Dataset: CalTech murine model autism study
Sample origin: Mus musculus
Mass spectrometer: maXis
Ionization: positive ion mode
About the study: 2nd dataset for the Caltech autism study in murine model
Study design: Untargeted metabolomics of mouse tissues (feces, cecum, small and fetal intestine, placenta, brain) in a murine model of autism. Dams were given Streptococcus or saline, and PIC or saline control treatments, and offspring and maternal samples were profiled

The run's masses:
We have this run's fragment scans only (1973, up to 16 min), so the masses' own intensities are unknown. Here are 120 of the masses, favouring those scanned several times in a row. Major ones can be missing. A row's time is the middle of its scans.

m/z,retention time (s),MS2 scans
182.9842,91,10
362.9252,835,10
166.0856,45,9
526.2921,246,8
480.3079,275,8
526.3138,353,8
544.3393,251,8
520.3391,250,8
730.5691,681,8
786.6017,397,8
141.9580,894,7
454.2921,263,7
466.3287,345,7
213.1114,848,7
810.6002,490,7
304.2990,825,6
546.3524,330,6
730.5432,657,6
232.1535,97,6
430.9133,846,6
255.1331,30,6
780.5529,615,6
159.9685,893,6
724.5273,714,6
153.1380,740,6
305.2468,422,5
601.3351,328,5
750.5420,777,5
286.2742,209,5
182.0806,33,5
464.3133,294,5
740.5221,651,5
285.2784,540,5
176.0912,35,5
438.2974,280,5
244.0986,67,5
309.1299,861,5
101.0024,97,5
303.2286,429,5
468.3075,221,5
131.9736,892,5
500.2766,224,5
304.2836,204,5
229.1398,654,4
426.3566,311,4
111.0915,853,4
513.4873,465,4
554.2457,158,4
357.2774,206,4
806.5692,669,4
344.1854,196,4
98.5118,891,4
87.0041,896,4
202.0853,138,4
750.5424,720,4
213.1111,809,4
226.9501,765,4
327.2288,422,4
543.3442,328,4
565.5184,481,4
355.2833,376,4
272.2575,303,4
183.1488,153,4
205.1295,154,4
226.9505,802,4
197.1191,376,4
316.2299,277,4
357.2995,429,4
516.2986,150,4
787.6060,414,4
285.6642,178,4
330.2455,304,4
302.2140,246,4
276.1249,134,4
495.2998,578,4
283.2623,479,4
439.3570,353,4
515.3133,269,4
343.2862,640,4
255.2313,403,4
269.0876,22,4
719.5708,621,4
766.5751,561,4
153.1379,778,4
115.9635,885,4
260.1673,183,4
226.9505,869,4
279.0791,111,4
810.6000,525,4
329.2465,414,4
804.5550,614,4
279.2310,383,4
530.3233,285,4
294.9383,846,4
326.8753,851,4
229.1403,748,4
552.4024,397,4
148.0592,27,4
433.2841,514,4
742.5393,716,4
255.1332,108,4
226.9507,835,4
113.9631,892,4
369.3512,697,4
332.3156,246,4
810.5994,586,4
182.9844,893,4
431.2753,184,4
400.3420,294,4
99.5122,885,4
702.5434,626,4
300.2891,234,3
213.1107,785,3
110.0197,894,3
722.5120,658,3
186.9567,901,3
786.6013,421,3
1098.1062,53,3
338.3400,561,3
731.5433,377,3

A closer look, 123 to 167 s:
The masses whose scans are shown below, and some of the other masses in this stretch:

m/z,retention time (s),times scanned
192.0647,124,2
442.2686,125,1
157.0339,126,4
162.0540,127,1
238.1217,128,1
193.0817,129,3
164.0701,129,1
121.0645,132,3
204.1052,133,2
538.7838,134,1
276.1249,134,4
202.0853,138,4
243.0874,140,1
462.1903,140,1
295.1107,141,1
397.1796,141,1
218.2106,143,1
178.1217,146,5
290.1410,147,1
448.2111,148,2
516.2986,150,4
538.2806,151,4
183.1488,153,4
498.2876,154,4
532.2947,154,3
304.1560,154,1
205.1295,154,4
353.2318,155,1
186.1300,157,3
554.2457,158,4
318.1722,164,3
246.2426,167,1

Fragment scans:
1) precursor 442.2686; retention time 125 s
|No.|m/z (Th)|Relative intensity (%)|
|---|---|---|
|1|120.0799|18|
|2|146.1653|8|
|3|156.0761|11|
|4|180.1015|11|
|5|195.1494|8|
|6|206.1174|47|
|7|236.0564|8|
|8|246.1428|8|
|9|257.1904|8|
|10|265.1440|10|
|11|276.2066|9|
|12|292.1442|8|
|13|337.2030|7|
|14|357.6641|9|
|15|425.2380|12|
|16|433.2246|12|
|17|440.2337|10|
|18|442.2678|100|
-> Tentative composition C25H36N3O4+. This scan alone may not settle the call.
Candidates for C25H35N3O4 [M+H]+, with the chance of each: NCCCCN(CCCNC(=O)CCc1ccc(O)cc1)C(=O)CCc1ccc(O)cc1 (in silico) 8% | O=C(CCc1ccc(O)cc1)NCCCCNCCCNC(=O)CCc1ccc(O)cc1 (in silico) 3% | not listed 89%
Assigned peaks: 442.2678 C25H36N3O4+ precursor | 276.2066 C16H26N3O+ | 265.1440 C15H21O4+ | 257.1904 C18H25O+ | 246.1428 C10H20N3O4+ | 206.1174 C12H16NO2+ | 195.1494 C11H19N2O+ | 180.1015 C10H14NO2+ | 156.0761 C6H10N3O2+ | 146.1653 C7H20N3+ | 120.0799 C8H10N+

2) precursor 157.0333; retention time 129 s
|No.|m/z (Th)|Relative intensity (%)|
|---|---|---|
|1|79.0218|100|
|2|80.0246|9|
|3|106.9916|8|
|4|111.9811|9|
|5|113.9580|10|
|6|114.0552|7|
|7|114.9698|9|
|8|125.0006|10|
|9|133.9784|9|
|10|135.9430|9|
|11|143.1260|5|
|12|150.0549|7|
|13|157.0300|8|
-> The ion is C4H13O2S2+.
Assigned peaks: 79.0218 C2H7OS+ loss of C2H6OS

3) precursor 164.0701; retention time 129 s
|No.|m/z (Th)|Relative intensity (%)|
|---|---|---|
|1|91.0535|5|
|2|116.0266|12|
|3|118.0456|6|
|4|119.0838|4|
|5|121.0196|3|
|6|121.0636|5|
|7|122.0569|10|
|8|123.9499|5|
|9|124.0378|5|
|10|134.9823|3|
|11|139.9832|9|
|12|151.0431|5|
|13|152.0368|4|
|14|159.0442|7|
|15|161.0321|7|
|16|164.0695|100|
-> Likely formula C9H9NO2 ([M+H]+, ion C9H10NO2+).

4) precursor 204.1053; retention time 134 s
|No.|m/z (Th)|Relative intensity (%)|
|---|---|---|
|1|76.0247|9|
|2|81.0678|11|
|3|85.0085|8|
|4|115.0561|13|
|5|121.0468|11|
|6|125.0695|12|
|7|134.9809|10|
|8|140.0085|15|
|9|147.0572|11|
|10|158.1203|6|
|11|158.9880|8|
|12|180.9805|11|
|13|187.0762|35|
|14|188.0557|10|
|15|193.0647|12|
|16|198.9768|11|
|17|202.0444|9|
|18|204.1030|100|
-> The ion is C9H18NO2S+. This scan alone may not settle the call.

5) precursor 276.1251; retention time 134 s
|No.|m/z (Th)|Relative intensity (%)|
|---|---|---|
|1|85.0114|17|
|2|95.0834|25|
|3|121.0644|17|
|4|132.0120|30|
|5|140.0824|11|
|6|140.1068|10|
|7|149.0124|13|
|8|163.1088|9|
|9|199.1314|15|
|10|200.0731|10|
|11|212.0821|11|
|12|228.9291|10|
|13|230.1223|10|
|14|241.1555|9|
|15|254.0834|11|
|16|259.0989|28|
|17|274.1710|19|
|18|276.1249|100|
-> Losses from the precursor: NH3 to 259.0989. No confident formula. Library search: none.

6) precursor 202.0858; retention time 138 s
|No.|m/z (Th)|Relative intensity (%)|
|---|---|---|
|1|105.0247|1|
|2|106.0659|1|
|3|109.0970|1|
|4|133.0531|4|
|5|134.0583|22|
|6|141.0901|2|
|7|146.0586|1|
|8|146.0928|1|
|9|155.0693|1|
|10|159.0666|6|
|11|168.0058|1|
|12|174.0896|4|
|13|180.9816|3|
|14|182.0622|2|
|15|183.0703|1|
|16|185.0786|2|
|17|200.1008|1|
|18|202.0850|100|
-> Likely formula C12H11NO2 ([M+H]+, ion C12H12NO2+).

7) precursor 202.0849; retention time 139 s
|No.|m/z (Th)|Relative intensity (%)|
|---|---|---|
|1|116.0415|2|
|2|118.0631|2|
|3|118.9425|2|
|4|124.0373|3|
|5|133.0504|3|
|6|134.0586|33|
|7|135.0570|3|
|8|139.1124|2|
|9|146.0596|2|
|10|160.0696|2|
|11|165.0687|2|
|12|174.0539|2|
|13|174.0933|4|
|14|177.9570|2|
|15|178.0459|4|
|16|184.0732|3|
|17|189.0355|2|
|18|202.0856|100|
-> Likely formula C12H11NO2 ([M+H]+, ion C12H12NO2+). This scan alone may not settle the call.
Assigned peaks: 202.0856 C12H12NO2+ precursor | 174.0539 C10H8NO2+ loss of C2H4 | 146.0596 C9H8NO+ loss of C3H4O | 134.0586 C8H8NO+ loss of C4H4O

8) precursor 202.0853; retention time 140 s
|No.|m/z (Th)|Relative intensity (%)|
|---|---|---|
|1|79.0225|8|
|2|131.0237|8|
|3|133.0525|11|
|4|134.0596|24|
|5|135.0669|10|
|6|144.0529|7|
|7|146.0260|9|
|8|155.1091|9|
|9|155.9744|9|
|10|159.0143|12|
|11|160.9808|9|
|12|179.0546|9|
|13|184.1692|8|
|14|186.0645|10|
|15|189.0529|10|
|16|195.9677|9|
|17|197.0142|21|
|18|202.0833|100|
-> No confident formula. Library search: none.

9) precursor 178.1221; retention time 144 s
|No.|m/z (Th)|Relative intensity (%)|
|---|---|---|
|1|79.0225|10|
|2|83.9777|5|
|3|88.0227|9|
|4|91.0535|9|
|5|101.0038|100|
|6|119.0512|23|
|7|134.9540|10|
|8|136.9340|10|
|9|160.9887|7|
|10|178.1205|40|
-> Tentative composition C11H16NO+. This scan alone may not settle the call. Some main peaks are unassigned, so the spectrum may be mixed.

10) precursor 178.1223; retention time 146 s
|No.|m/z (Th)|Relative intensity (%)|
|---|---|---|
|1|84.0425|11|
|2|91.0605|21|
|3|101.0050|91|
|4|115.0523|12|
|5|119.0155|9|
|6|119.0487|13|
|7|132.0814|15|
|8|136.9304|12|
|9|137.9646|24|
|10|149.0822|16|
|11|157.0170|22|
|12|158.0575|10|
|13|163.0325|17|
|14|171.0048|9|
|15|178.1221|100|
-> Likely formula C11H15NO ([M+H]+, ion C11H16NO+). Some main peaks are unassigned, so the spectrum may be mixed.

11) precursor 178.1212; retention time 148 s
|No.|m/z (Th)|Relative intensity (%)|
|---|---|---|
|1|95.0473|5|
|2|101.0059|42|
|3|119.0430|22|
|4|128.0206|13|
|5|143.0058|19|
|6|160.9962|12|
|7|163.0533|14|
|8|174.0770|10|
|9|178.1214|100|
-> Tentative composition C11H16NO+. This scan alone may not settle the call. Some main peaks are unassigned, so the spectrum may be mixed.

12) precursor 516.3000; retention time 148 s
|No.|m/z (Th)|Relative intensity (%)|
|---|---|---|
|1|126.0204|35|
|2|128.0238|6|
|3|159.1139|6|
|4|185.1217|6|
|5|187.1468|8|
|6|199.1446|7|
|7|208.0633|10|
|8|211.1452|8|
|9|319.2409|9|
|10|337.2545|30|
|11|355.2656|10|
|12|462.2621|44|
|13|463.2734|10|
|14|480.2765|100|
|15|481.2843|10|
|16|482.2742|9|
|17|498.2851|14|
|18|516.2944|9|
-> taurohyocholic acid, CC(CCC(=O)NCCS(=O)(=O)O)C1CCC2C3C(O)C(O)C4CC(O)CCC4(C)C3CCC12C or a close isomer (C26H45NO7S, [M+H]+). Likely class: Steroids and steroid derivatives.
Candidates for C26H45NO7S [M+H]+, with the chance of each: taurohyocholic acid, CC(CCC(=O)NCCS(=O)(=O)O)C1CCC2C3C(O)C(O)C4CC(O)CCC4(C)C3CCC12C 27% | CC(CCC(=O)NCCS(=O)(=O)O)C1CCC2C3CC(O)C4CC(O)CCC4(C)C3CC(O)C12C 7% | CC(CCC(=O)NCCS(=O)(=O)O)C1CCC2C3(O)CCC4CC(O)CCC4(C)C3CC(O)C12C 5% | not listed 61%
Assigned peaks: 516.2944 C26H46NO7S+ precursor | 498.2851 C26H44NO6S+ loss of H2O | 480.2765 C26H42NO5S+ loss of 2 H2O | 355.2656 C21H39O2S+ | 337.2545 C21H37OS+ | 319.2409 C24H31+ | 208.0633 C7H14NO4S+ | 187.1468 C14H19+ | 126.0204 C2H8NO3S+

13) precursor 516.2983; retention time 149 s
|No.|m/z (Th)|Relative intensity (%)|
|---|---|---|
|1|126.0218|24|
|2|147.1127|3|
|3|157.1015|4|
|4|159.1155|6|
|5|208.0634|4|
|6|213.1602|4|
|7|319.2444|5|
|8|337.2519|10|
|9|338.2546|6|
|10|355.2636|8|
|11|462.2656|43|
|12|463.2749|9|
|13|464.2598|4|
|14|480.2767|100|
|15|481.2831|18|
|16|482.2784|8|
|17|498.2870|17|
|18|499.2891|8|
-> Level 3: C26H45NO7S | [M+H]+ | taurohyocholic acid or isomer | CC(CCC(=O)NCCS(=O)(=O)O)C1CCC2C3C(O)C(O)C4CC(O)CCC4(C)C3CCC12C.
Assigned peaks: 498.2870 C26H44NO6S+ loss of H2O | 480.2767 C26H42NO5S+ loss of 2 H2O | 462.2656 C26H40NO4S+ loss of 3 H2O | 338.2546 C16H36NO6+ | 337.2519 C24H33O+ | 126.0218 C2H8NO3S+

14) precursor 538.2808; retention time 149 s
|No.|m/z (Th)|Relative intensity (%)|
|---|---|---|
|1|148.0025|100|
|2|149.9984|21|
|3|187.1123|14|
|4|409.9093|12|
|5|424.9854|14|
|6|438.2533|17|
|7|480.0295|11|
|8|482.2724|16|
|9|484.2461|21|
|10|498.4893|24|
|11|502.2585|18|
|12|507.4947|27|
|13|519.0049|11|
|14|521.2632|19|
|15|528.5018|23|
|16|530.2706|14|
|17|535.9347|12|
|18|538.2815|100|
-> Appears at about the same time as scan 12, and the two masses fit one molecule, C26H45NO7S, as [M+H]+ there and [M+Na]+ here. So this ion is probably C26H45NNaO7S+.
Assigned peaks: 538.2815 C26H45NNaO7S+ precursor | 438.2533 C20H40NO7S+ | 187.1123 C13H15O+ | 149.9984 C5H5NNaOS+

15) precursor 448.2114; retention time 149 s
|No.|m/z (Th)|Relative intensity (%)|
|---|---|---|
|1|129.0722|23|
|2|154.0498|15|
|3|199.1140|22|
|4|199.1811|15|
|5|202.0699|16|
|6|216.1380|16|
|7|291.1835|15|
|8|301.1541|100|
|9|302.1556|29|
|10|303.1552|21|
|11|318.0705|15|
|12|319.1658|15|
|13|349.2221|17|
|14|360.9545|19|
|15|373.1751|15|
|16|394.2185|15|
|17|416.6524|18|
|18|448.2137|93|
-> Losses from the precursor: C5H7NO3 to 319.1658. Formula candidates: C19H34N3O7S+ 0.12. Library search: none.

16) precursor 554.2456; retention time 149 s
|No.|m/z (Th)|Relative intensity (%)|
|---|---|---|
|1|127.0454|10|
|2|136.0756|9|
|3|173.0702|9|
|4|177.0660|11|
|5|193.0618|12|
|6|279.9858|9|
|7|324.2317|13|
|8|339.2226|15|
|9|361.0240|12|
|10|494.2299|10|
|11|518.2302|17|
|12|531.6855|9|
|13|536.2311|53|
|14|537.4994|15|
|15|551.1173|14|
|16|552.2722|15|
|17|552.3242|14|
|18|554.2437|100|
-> Losses from the precursor: H2O to 536.2311. No confident formula. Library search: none.

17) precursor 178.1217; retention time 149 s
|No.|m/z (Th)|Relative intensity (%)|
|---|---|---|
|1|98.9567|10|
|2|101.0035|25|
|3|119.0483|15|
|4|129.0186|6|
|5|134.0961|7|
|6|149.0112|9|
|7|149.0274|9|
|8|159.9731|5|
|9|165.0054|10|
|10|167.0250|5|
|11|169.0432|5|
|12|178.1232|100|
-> Tentative composition C11H16NO+. This scan alone may not settle the call.

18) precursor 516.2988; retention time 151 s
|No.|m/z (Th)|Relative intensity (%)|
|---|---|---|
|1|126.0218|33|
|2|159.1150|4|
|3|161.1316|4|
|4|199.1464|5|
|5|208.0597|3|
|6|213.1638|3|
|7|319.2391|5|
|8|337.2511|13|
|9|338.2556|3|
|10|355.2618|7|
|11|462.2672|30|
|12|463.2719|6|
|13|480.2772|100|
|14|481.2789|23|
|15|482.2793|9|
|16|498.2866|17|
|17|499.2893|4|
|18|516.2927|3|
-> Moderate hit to taurohyocholic acid, CC(CCC(=O)NCCS(=O)(=O)O)C1CCC2C3C(O)C(O)C4CC(O)CCC4(C)C3CCC12C; C26H45NO7S as [M+H]+. The formula is firmer than the structure. Belongs to Steroids and steroid derivatives.
Assigned peaks: 516.2927 C26H46NO7S+ precursor | 498.2866 C26H44NO6S+ loss of H2O | 480.2772 C26H42NO5S+ loss of 2 H2O | 462.2672 C26H40NO4S+ loss of 3 H2O | 355.2618 C24H35O2+ | 337.2511 C24H33O+ | 319.2391 C24H31+ | 126.0218 C2H8NO3S+

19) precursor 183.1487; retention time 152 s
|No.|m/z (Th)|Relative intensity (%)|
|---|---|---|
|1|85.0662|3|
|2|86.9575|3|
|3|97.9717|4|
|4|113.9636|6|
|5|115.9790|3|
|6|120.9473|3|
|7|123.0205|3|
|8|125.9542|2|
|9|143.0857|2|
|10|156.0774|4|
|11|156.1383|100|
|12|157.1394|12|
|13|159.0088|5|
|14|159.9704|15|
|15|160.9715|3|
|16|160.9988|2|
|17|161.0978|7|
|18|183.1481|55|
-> Likely formula C10H18N2O ([M+H]+, ion C10H19N2O+). This scan alone may not settle the call.
Assigned peaks: 183.1481 C10H19N2O+ precursor | 156.1383 C9H18NO+ loss of HCN

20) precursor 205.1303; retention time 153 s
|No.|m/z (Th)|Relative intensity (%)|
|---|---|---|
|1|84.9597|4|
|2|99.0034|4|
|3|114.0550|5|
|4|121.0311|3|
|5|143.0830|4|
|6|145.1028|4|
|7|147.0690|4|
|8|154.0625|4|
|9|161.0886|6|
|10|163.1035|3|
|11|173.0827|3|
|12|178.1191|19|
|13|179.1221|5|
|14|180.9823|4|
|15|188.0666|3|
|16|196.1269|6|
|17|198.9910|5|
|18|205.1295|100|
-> Comes out with scan 19, and together they fit one molecule, C10H18N2O, as [M+H]+ there and [M+Na]+ here. The ion is then C10H18N2NaO+.

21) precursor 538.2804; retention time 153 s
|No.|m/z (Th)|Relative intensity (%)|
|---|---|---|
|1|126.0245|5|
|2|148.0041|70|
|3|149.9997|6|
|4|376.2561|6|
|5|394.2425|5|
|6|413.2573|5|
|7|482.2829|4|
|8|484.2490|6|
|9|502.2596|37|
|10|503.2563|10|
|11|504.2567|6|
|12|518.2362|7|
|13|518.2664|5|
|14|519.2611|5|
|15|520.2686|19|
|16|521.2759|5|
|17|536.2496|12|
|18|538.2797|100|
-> Appears at about the same time as scan 12, and the two masses fit one molecule, C26H45NO7S, as [M+H]+ there and [M+Na]+ here. That would make the ion C26H45NNaO7S+.
Assigned peaks: 538.2797 C26H45NNaO7S+ precursor | 520.2686 C26H43NNaO6S+ loss of H2O | 413.2573 C19H41O7S+ | 394.2425 C22H36NO3S+ | 148.0041 C2H7NNaO3S+

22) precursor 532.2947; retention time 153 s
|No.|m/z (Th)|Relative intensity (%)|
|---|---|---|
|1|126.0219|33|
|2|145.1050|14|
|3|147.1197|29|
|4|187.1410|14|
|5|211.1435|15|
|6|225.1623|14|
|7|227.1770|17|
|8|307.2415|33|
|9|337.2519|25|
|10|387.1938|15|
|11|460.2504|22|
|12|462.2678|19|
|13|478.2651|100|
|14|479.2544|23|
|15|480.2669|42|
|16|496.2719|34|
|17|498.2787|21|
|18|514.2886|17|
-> Tentative composition C26H46NO8S+. Likely class: Steroids and steroid derivatives.
Candidates for C26H45NO8S [M+H]+, with the chance of each: CC(CCC(=O)NCCS(=O)(=O)O)C1CCC2(O)C3C(O)CC4CC(O)CC(O)C4(C)C3CCC12C 7% | CC(CC(O)C(=O)NCCS(=O)(=O)O)C1CC(O)C2C3C(O)CC4CC(O)CCC4(C)C3CCC12C 4% | CC(CCC(=O)NCCS(=O)(=O)O)C1CCC2C3C(O)CC4C(O)C(O)CCC4(C)C3CC(O)C12C 3% | CC(CC(O)C(=O)NCCS(=O)(=O)O)C1CCC2C3C(O)CC4CC(O)CCC4(C)C3CC(O)C12C 3% | not listed 83%
Assigned peaks: 496.2719 C26H42NO6S+ loss of 2 H2O | 460.2504 C26H38NO4S+ | 337.2519 C24H33O+ | 307.2415 C23H31+ | 227.1770 C17H23+ | 225.1623 C17H21+ | 147.1197 C8H19S+ | 145.1050 C8H17S+ | 126.0219 C2H8NO3S+

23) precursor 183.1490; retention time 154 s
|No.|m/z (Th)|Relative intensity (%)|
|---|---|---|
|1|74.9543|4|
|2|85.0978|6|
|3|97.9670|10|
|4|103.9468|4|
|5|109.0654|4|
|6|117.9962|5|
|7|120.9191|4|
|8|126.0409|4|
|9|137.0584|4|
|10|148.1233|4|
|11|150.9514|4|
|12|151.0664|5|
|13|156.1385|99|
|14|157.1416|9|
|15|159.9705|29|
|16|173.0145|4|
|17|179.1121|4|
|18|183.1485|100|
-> Tentative composition C10H19N2O+.
Assigned peaks: 183.1485 C10H19N2O+ precursor | 156.1385 C9H18NO+ loss of HCN

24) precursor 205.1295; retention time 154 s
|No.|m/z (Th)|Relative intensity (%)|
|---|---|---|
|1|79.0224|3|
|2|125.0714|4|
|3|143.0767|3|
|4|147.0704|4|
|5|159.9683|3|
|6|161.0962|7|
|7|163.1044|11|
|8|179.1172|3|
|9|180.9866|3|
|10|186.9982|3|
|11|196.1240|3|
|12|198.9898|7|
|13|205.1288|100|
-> Comes out with scan 19, and together they fit one molecule, C10H18N2O, as [M+H]+ there and [M+Na]+ here. That would make the ion C10H18N2NaO+.

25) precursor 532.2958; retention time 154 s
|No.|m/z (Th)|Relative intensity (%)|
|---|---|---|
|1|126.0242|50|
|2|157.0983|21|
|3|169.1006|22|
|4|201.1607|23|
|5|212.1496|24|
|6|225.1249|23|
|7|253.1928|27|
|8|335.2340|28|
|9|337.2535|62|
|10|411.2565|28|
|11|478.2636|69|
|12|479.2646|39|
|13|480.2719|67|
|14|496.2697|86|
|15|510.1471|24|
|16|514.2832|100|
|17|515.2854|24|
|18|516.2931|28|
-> Tentative composition C26H46NO8S+. This scan alone may not settle the call.
Candidates for C26H45NO8S [M+H]+, with the chance of each: CC(CCC(=O)NCCS(=O)(=O)O)C1CCC2C3C(O)CC4C(O)C(O)CCC4(C)C3CC(O)C12C 9% | CCC12CCC(O)CC1C(O)C(O)C1C3CCC(C(C)CCC(=O)NCCS(=O)(=O)O)C3C(O)CC12 5% | CC(CC(O)C(=O)NCCS(=O)(=O)O)C1CCC2C3C(O)CC4CC(O)CCC4(C)C3CC(O)C12C 4% | CC(CCC(=O)NCCS(=O)(=O)O)C1CCC2C3C(O)C(O)C4CC(O)CCC4(C)C3CC(O)C12C (in silico) 3% | not listed 79%
Assigned peaks: 514.2832 C26H44NO7S+ loss of H2O | 496.2697 C26H42NO6S+ loss of 2 H2O | 479.2646 C23H43O8S+ loss of C3H3N | 478.2636 C26H40NO5S+ loss of 3 H2O | 411.2565 C23H39O4S+ | 335.2340 C24H31O+ | 253.1928 C19H25+ | 225.1249 C16H17O+ | 169.1006 C13H13+

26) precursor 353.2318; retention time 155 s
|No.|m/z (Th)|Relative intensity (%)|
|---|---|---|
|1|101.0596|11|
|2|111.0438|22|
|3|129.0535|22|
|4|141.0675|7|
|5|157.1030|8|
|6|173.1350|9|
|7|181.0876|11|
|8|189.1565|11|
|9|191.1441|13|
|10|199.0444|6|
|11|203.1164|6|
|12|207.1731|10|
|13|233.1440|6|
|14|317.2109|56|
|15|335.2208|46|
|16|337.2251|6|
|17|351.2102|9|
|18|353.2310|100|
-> Likely formula C20H32O5 ([M+H]+, ion C20H33O5+).
Assigned peaks: 353.2310 C20H33O5+ precursor | 335.2208 C20H31O4+ loss of H2O | 317.2109 C20H29O3+ loss of 2 H2O | 207.1731 C14H23O+ | 129.0535 C6H9O3+ | 111.0438 C6H7O2+ | 101.0596 C5H9O2+

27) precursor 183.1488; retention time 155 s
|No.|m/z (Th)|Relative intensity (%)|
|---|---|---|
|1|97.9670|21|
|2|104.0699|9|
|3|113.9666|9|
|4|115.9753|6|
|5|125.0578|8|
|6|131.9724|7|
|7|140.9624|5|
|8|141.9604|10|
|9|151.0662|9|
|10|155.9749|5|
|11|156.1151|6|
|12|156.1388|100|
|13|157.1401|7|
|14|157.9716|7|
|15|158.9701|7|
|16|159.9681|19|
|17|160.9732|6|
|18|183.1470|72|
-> Likely formula C10H18N2O ([M+H]+, ion C10H19N2O+). This scan alone may not settle the call.
Assigned peaks: 183.1470 C10H19N2O+ precursor | 156.1388 C9H18NO+ loss of HCN

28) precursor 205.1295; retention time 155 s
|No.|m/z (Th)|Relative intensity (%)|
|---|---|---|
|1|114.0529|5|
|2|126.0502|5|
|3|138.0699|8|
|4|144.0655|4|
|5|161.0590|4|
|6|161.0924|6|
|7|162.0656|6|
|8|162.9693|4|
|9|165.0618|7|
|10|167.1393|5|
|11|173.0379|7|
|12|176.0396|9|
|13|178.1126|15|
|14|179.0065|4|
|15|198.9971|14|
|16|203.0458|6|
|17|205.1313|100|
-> Elutes with scan 19, and together they fit one molecule, C10H18N2O, as [M+H]+ there and [M+Na]+ here. So this ion is probably C10H18N2NaO+.

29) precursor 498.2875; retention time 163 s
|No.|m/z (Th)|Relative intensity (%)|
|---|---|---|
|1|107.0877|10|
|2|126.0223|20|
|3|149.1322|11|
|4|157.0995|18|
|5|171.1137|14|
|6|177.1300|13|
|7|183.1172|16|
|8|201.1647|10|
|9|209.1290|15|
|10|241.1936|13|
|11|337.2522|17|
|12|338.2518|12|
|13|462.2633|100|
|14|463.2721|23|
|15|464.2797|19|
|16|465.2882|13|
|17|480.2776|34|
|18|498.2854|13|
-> This mass peaks at the same time as that of scan 12, and the two masses fit one molecule, C26H45NO7S, as [M+H]+ there and [M+H-H2O]+ here. So this ion is probably C26H44NO6S+.
Assigned peaks: 498.2854 C26H44NO6S+ precursor | 480.2776 C26H42NO5S+ loss of H2O | 462.2633 C26H40NO4S+ loss of 2 H2O | 241.1936 C18H25+ | 201.1647 C15H21+ | 183.1172 C14H15+ | 177.1300 C9H21OS+ | 157.0995 C12H13+ | 149.1322 C11H17+ | 126.0223 C2H8NO3S+

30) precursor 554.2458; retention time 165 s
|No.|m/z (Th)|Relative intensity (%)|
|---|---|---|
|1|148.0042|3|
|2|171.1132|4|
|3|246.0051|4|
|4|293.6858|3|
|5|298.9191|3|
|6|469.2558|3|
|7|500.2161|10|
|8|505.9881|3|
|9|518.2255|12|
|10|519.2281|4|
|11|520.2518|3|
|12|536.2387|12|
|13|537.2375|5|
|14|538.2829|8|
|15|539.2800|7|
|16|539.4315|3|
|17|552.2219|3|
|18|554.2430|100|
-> Losses from the precursor: 2 H2O to 518.2255, 3 H2O to 500.2161. Formula candidates: C27H35F3N3O6+ 0.11. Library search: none.

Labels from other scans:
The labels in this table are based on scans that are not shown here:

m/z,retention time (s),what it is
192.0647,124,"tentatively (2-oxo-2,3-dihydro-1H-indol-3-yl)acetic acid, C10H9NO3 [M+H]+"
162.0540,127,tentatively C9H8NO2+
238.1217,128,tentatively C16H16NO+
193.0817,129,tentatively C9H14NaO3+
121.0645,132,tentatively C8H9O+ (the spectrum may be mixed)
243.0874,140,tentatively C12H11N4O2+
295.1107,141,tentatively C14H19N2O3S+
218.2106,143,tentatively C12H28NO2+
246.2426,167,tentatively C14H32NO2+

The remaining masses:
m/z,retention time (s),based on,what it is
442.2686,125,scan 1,tentatively C25H36N3O4+
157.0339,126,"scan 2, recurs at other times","C4H13O2S2+ (perhaps background, or a peak's tail)"
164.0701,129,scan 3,probably C9H9NO2 [M+H]+
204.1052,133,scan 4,probably C9H18NO2S+
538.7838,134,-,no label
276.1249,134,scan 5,no label
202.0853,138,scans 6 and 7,probably C12H11NO2 [M+H]+
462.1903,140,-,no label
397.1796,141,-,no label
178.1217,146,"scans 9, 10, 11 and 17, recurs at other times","probably C11H15NO [M+H]+ (the spectrum may be mixed) (perhaps background, or a peak's tail)"
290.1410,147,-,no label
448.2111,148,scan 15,no label
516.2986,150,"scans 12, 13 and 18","taurohyocholic acid or an isomer, C26H45NO7S [M+H]+"
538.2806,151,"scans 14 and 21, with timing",probably [M+Na]+ of the molecule that gives 516.2986 (taurohyocholic acid or an isomer)
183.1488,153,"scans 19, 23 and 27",probably C10H18N2O [M+H]+
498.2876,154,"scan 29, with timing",probably [M+H-H2O]+ of the molecule that gives 516.2986 (taurohyocholic acid or an isomer)
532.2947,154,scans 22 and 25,tentatively C26H46NO8S+
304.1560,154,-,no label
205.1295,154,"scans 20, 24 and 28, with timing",probably [M+Na]+ of the molecule that gives 183.1488 (C10H18N2O)
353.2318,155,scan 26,probably C20H32O5 [M+H]+
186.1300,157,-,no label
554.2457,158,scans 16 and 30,no label
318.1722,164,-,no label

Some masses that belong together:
- At 150 s, 3 masses probably come from one molecule, taurohyocholic acid or an isomer (C26H45NO7S): 516.2986 [M+H]+, 538.2806 [M+Na]+ and 498.2876 [M+H-H2O]+.
- At 153 s, 2 masses probably come from one molecule, C10H18N2O: 183.1488 [M+H]+ and 205.1295 [M+Na]+.